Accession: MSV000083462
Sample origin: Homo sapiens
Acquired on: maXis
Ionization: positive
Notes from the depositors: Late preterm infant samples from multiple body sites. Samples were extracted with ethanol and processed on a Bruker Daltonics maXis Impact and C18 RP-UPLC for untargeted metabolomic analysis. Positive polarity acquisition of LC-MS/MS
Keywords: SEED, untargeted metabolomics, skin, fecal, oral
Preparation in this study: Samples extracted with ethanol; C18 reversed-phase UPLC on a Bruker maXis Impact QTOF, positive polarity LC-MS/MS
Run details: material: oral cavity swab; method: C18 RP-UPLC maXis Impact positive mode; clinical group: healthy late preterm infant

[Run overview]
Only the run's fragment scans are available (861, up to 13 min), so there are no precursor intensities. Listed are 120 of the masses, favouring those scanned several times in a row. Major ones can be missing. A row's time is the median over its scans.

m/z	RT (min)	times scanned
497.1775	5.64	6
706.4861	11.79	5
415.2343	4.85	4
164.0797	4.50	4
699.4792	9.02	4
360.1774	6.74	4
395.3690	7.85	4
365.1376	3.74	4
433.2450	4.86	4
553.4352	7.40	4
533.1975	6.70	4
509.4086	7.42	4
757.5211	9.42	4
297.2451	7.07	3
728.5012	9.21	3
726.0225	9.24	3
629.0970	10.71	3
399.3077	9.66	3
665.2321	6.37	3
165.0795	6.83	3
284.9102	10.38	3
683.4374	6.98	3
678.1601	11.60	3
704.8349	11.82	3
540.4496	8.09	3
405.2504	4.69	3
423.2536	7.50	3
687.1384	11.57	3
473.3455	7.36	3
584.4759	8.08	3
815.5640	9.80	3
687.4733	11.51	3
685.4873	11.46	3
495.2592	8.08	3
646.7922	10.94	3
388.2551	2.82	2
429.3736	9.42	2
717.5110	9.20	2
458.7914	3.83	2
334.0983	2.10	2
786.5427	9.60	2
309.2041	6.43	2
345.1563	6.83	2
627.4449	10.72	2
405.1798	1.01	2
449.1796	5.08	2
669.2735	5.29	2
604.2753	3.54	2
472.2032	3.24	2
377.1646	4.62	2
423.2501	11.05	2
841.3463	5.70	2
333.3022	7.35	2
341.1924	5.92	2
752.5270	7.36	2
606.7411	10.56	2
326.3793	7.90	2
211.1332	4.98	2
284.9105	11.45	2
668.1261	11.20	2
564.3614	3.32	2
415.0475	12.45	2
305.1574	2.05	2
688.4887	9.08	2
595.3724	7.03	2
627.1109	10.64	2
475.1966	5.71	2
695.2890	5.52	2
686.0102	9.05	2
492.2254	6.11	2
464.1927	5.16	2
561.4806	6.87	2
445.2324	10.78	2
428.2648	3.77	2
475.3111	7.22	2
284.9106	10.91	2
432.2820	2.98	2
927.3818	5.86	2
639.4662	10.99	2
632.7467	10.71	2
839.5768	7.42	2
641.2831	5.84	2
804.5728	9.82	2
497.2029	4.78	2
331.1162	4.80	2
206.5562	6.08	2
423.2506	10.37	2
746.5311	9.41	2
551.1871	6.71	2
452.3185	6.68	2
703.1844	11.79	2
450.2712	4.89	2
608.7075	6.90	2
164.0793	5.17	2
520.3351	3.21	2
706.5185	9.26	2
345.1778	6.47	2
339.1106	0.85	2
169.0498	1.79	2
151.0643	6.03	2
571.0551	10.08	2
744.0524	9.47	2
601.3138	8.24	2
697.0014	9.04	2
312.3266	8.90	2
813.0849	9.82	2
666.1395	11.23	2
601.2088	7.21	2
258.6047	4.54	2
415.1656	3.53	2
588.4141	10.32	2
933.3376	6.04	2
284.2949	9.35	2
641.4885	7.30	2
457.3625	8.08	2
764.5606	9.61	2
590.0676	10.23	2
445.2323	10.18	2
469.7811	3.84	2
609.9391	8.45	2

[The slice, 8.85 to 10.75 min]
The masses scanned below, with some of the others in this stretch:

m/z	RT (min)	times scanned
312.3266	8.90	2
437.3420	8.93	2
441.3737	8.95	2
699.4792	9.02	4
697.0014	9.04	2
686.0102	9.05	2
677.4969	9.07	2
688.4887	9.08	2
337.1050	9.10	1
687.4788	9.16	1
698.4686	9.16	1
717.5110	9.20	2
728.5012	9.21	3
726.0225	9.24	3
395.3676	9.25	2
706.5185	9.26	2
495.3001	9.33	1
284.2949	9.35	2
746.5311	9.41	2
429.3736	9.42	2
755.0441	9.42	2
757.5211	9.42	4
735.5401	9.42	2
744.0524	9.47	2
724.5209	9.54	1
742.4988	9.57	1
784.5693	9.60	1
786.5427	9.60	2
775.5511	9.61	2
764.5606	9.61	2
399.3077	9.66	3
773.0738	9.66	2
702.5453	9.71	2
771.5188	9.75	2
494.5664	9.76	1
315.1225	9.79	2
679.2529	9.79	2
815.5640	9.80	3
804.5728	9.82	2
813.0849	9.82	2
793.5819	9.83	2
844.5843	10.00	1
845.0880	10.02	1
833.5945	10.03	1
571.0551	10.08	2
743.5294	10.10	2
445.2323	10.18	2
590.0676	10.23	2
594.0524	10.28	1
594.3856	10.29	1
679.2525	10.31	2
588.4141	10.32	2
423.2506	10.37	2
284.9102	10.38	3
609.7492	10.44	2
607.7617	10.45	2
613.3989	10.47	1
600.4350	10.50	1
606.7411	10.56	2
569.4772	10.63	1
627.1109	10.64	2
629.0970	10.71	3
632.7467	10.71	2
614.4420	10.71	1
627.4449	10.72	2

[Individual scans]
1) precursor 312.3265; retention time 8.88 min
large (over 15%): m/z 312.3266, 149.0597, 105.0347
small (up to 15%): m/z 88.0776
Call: Composition C20H42NO+; not identified further. A better scan would help confirm this.

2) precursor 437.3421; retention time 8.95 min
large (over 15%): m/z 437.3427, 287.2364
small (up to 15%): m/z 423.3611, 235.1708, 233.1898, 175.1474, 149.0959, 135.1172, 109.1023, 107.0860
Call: Composition C30H45O2+; not identified further. A better scan would help confirm this. (p = 0.98).
Ranked candidates for C30H44O2 [M+H]+: CC1CCC2(C)CCC3(C)C(=CC(=O)C4C5(C)C=CC(=O)C(C)(C)C5CCC43C)C2C1C (in silico) 0.08 | CC1(C)CCC2(C)CCC3(C)C(=CC(=O)C4C5(C)C=CC(=O)C(C)(C)C5CCC43C)C2C1 (in silico) 0.05 | not listed 0.87
Peaks: 107.0860 C8H11+ | 109.1023 C8H13+ | 135.1172 C10H15+ | 149.0959 C10H13O+ | 175.1474 C13H19+ | 233.1898 C16H25O+ | 235.1708 C15H23O2+ | 287.2364 C20H31O+ (C10H14O lost) | 437.3427 C30H45O2+ precursor

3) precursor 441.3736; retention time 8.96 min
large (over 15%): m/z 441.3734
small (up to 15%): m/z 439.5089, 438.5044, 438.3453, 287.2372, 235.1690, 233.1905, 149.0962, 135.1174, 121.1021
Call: Composition C30H49O2+; not identified further. (p = 1.00).
Peaks: 121.1021 C9H13+ | 135.1174 C10H15+ | 149.0962 C10H13O+ | 233.1905 C16H25O+ | 235.1690 C15H23O2+ | 287.2372 C20H31O+ (C10H18O lost) | 441.3734 C30H49O2+ precursor

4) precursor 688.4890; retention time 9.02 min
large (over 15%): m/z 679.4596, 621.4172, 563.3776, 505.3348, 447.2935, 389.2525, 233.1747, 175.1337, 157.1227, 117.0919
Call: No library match. Ranked ion formulas (unconfirmed): C37H71NO8P+ 0.15.

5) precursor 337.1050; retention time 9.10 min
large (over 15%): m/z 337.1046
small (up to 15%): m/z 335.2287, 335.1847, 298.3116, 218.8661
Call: Tentative composition C18H18NaO5+. A better scan would help confirm this.

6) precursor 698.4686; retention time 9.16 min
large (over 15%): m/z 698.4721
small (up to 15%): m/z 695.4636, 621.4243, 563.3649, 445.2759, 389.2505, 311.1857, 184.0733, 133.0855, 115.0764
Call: Tentatively the lipid PC 30:4 (C38H68NO8P, [M+H]+). A better scan would help confirm this. (p = 0.64).
Peaks: 115.0764 C6H11O2+ | 184.0733 C5H15NO4P+ | 311.1857 C17H27O5+ | 698.4721 C38H69NO8P+ precursor

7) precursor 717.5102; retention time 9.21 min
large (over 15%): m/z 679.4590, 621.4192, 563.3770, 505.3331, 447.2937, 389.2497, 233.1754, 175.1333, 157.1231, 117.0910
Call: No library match. No formula scored well.

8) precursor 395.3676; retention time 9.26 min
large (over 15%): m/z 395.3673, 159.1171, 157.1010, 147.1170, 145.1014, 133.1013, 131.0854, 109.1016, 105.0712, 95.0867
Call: Tentative composition C29H47+. (p = 0.88).
Ranked candidates: Ikshusterol, CCC(CCC(C)C1CCC2C3C(O)C=C4CC(O)CCC4(C)C3CCC12C)C(C)C as [M+H-2H2O]+ 0.19 | Stigmast-4-ene-3,6-diol, CCC(CCC(C)C1CCC2C3CC(O)C4=CC(O)CCC4(C)C3CCC12C)C(C)C as [M+H-2H2O]+ 0.04 | CCC(CCC(C)C1CCC2C3C=CC4=CC=CCC4(C)C3CCC12C)C(C)C as [M+H]+ 0.04 | not listed 0.73
Peaks: 95.0867 C7H11+ | 105.0712 C8H9+ | 109.1016 C8H13+ | 131.0854 C10H11+ | 133.1013 C10H13+ | 145.1014 C11H13+ | 147.1170 C11H15+ | 157.1010 C12H13+ | 159.1171 C12H15+ | 395.3673 C29H47+ precursor

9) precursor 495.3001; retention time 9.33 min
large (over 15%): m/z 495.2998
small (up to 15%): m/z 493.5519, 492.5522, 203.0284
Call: Composition C29H45NaO3P+; not identified further. Another ion of the same compound would help confirm this.

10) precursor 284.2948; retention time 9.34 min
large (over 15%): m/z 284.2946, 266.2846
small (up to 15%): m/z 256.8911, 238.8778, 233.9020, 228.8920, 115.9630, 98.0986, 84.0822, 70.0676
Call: Ion C18H38NO+, likely [M+H]+ of C18H37NO; structure open.

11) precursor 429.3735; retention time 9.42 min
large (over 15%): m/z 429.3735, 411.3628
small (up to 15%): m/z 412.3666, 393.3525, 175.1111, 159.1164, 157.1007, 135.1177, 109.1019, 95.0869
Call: Ion C29H49O2+, likely [M+H]+ of C29H48O2; structure open. (p = 0.83). Class: Steroids and steroid derivatives. A better scan would help confirm this.
Ranked candidates for C29H48O2 [M+H]+: CCC(CCC(C)C1CCC2C3C(=O)C=C4CC(O)CCC4(C)C3CCC12C)C(C)C 0.27 | CCC(CCC(C)C1CCC2C3C(C=O)=C4CC(O)CCC4(C)C3CCC12C)C(C)C 0.08 | Stigmastane-3,6-dione, CCC(CCC(C)C1CCC2C3CC(=O)C4CC(=O)CCC4(C)C3CCC12C)C(C)C 0.04 | CCC(CCC(C)C1CCC2C3C(=O)C(=O)C4CCCCC4(C)C3CCC12C)C(C)C 0.03 | not listed 0.58
Peaks: 95.0869 C7H11+ | 109.1019 C8H13+ | 135.1177 C10H15+ | 157.1007 C12H13+ | 159.1164 C12H15+ | 175.1111 C12H15O+ | 393.3525 C29H45+ (2 H2O lost) | 411.3628 C29H47O+ (H2O lost) | 429.3735 C29H49O2+ precursor

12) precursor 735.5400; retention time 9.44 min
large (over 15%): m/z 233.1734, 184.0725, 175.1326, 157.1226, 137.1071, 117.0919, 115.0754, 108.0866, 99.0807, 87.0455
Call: Tentative composition C42H76N2O6P+. A better scan would help confirm this. (p = 0.81).
Peaks: 87.0455 C4H7O2+ | 99.0807 C6H11O+ | 115.0754 C6H11O2+ | 117.0919 C6H13O2+ | 137.1071 C8H13N2+ | 157.1226 C9H17O2+ | 175.1326 C9H19O3+ | 184.0725 C5H15NO4P+

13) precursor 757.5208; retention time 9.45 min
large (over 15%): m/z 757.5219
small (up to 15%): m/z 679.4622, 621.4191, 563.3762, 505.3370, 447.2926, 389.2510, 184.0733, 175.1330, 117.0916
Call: Tentative composition C42H75N2NaO6P+. Another ion of the same compound would help confirm this. (p = 0.83).
Peaks: 117.0916 C6H13O2+ | 175.1330 C9H19O3+ | 757.5219 C42H75N2NaO6P+ precursor

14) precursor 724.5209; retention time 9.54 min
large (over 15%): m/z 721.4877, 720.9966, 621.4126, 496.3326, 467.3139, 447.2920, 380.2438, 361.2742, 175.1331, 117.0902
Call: Probably PE O-36:5, C41H74NO7P, as [M+H]+. A better scan would help confirm this. (p = 0.72).
Peaks: 117.0902 C6H13O2+ | 175.1331 C9H19O3+ | 361.2742 C23H37O3+ | 447.2920 C23H44O6P+ | 467.3139 C23H48O7P+

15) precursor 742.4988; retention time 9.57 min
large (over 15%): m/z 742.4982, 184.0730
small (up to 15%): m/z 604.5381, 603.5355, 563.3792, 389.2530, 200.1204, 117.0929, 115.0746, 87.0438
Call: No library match. Ranked ion formulas (unconfirmed): C40H73NO9P+ 0.15. Small ions: 87.0438 C4H7O2+.

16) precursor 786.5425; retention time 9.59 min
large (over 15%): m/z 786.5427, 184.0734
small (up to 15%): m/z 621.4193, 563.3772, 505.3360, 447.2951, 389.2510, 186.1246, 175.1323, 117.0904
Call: Tentative composition C44H78NNaO7P+. Another ion of the same compound would help confirm this. (p = 0.77).
Peaks: 117.0904 C6H13O2+ | 175.1323 C9H19O3+ | 186.1246 C11H17NNa+ | 786.5427 C44H78NNaO7P+ precursor

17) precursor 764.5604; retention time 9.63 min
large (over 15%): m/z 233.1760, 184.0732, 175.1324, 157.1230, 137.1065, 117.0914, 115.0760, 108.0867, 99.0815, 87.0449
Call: ether phosphatidylcholine; PC O-36:6; C44H78NO7P; [M+H]+.
Peaks: 87.0449 C4H7O2+ | 99.0815 C6H11O+ | 115.0760 C6H11O2+ | 117.0914 C6H13O2+ | 157.1230 C9H17O2+ | 175.1324 C9H19O3+ | 184.0732 C5H15NO4P+ | 233.1760 C12H25O4+

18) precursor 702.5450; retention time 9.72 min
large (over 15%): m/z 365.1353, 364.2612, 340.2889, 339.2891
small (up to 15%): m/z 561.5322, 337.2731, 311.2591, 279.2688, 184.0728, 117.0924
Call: Composition C39H77NO7P+; not identified further. (p = 0.93). Class: Glycerophospholipids. A better scan would help confirm this.
Peaks: 117.0924 C6H13O2+ | 184.0728 C5H15NO4P+ | 279.2688 C19H35O+ | 311.2591 C19H35O3+ | 337.2731 C21H37O3+ | 339.2891 C21H39O3+ | 340.2889 C20H38NO3+ | 561.5322 C37H69O3+ (C2H8NO4P lost)

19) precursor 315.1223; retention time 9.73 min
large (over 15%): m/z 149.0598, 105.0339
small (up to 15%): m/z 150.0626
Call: Likely Diethylene glycol dibenzoate, O=C(OCCOCCOC(=O)c1ccccc1)c1ccccc1 or a close isomer (C18H18O5, [M+H]+). (p = 0.89).
Ranked candidates for C18H18O5 [M+H]+: Diethylene glycol dibenzoate, O=C(OCCOCCOC(=O)c1ccccc1)c1ccccc1 0.42 | not listed 0.58
Peaks: 105.0339 C7H5O+ | 149.0598 C9H9O2+ (C9H10O3 lost)

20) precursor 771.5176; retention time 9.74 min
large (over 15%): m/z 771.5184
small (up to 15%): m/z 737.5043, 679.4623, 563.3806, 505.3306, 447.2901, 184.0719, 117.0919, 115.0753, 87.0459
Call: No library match. No formula scored well. Small ions: 87.0459 C4H7O2+.

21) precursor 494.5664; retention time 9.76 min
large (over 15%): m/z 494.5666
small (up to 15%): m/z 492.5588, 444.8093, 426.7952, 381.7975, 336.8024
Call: Reads as inorganic or metal-containing ion. (p = 0.80)

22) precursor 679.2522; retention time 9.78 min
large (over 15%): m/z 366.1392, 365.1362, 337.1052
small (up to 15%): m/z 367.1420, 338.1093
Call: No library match. Ranked ion formulas (unconfirmed): C40H39O10+ 0.14.

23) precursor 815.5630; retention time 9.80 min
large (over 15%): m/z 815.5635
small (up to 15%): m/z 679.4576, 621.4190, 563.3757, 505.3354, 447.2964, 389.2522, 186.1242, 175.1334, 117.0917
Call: Tentative composition C46H81NaO8P+. Another ion of the same compound would help confirm this. (p = 0.65).
Peaks: 117.0917 C6H13O2+ | 175.1334 C9H19O3+ | 815.5635 C46H81NaO8P+ precursor

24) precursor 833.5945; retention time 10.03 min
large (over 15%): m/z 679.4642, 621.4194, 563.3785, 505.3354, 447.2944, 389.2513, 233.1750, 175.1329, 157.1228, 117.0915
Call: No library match. No formula scored well.

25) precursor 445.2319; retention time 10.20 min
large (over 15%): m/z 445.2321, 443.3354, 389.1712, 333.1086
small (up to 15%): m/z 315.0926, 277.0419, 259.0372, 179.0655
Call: Tentative composition C20H39NaO7P+. Much of the strong signal is not assigned to this ion.

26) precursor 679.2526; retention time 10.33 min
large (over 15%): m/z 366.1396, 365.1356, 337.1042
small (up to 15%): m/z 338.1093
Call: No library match. Ranked ion formulas (unconfirmed): C40H39O10+ 0.19.

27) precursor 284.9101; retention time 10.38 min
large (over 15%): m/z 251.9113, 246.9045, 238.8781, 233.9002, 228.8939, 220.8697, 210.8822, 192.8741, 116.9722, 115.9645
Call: Reads as inorganic or metal-containing ion. (p = 0.80)

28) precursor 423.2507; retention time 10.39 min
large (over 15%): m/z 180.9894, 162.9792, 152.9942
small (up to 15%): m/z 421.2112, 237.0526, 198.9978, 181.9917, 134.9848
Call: Ion C20H40O7P+, likely [M+H]+ of C20H39O7P; structure open. A better scan would help confirm this. (p = 0.86).
Ranked candidates for C20H39O7P [M+H]+: dibutyl 2-dibutoxyphosphorylbutanedioate, CCCCOC(=O)CC(C(=O)OCCCC)P(=O)(OCCCC)OCCCC 0.30 | (1,4-dioctoxy-1,4-dioxobutan-2-yl)phosphonic acid, CCCCCCCCOC(=O)CC(C(=O)OCCCCCCCC)P(=O)(O)O 0.11 | not listed 0.59
Peaks: 134.9848 C3H4O4P+ | 152.9942 C3H6O5P+ | 162.9792 C4H4O5P+ | 180.9894 C4H6O6P+ | 237.0526 C8H14O6P+ (C12H26O lost)

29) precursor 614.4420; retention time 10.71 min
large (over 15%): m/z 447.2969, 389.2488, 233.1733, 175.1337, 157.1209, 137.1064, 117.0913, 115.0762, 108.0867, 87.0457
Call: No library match. No formula scored well. Small ions: 87.0457 C4H7O2+.

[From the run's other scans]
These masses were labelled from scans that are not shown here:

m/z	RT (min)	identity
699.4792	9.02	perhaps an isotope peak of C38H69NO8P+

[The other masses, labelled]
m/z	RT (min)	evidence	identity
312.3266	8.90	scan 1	probably C20H42NO+
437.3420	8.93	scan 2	probably C30H45O2+
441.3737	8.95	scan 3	C30H49O2+
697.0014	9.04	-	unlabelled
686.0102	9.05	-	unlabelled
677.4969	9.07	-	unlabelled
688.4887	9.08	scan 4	unlabelled
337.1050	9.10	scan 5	tentatively C18H18NaO5+
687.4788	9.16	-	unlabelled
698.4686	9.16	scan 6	tentatively PC 30:4, C38H68NO8P [M+H]+
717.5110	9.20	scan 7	unlabelled
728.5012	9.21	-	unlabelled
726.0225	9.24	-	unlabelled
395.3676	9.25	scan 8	tentatively C29H47+
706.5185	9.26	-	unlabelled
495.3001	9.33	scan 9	probably C29H45NaO3P+
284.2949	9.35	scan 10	probably C18H37NO [M+H]+
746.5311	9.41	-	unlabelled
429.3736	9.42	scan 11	probably C29H48O2 [M+H]+
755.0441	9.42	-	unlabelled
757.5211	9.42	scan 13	tentatively C42H75N2NaO6P+
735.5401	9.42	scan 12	tentatively C42H76N2O6P+
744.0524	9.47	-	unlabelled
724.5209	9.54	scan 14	likely PE O-36:5, C41H74NO7P [M+H]+
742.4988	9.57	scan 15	unlabelled
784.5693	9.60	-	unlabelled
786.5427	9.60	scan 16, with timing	probably [M+Na]+ of the molecule that gives 764.5606 (PC O-36:6)
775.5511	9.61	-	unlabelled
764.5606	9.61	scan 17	PC O-36:6, C44H78NO7P [M+H]+
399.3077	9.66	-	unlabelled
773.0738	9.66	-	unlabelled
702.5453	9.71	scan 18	probably C39H77NO7P+
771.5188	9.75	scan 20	unlabelled
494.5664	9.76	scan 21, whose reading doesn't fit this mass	unlabelled
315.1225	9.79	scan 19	likely Diethylene glycol dibenzoate or an isomer, C18H18O5 [M+H]+, usually a lab contaminant
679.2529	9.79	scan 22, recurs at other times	unlabelled (perhaps background, or a peak's tail)
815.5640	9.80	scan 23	tentatively C46H81NaO8P+
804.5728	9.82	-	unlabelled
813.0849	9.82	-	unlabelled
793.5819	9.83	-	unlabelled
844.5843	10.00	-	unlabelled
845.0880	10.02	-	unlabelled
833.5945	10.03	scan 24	unlabelled
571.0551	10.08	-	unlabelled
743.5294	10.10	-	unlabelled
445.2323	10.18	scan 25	tentatively C20H39NaO7P+ (the spectrum may be mixed)
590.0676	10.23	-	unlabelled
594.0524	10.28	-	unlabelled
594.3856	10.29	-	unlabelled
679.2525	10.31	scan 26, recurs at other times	unlabelled (perhaps background, or a peak's tail)
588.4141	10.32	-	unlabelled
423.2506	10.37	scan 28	probably C20H39O7P [M+H]+
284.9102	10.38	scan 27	probably an inorganic or metal-containing ion
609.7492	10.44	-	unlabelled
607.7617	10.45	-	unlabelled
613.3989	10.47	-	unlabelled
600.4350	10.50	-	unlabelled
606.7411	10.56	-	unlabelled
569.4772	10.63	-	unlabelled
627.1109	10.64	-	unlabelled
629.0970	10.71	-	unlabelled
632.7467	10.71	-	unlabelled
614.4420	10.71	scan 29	unlabelled
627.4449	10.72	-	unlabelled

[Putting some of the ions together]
- At 9.61 min, 2 masses probably come from one molecule, PC O-36:6 (C44H78NO7P): 764.5606 [M+H]+ and 786.5427 [M+Na]+.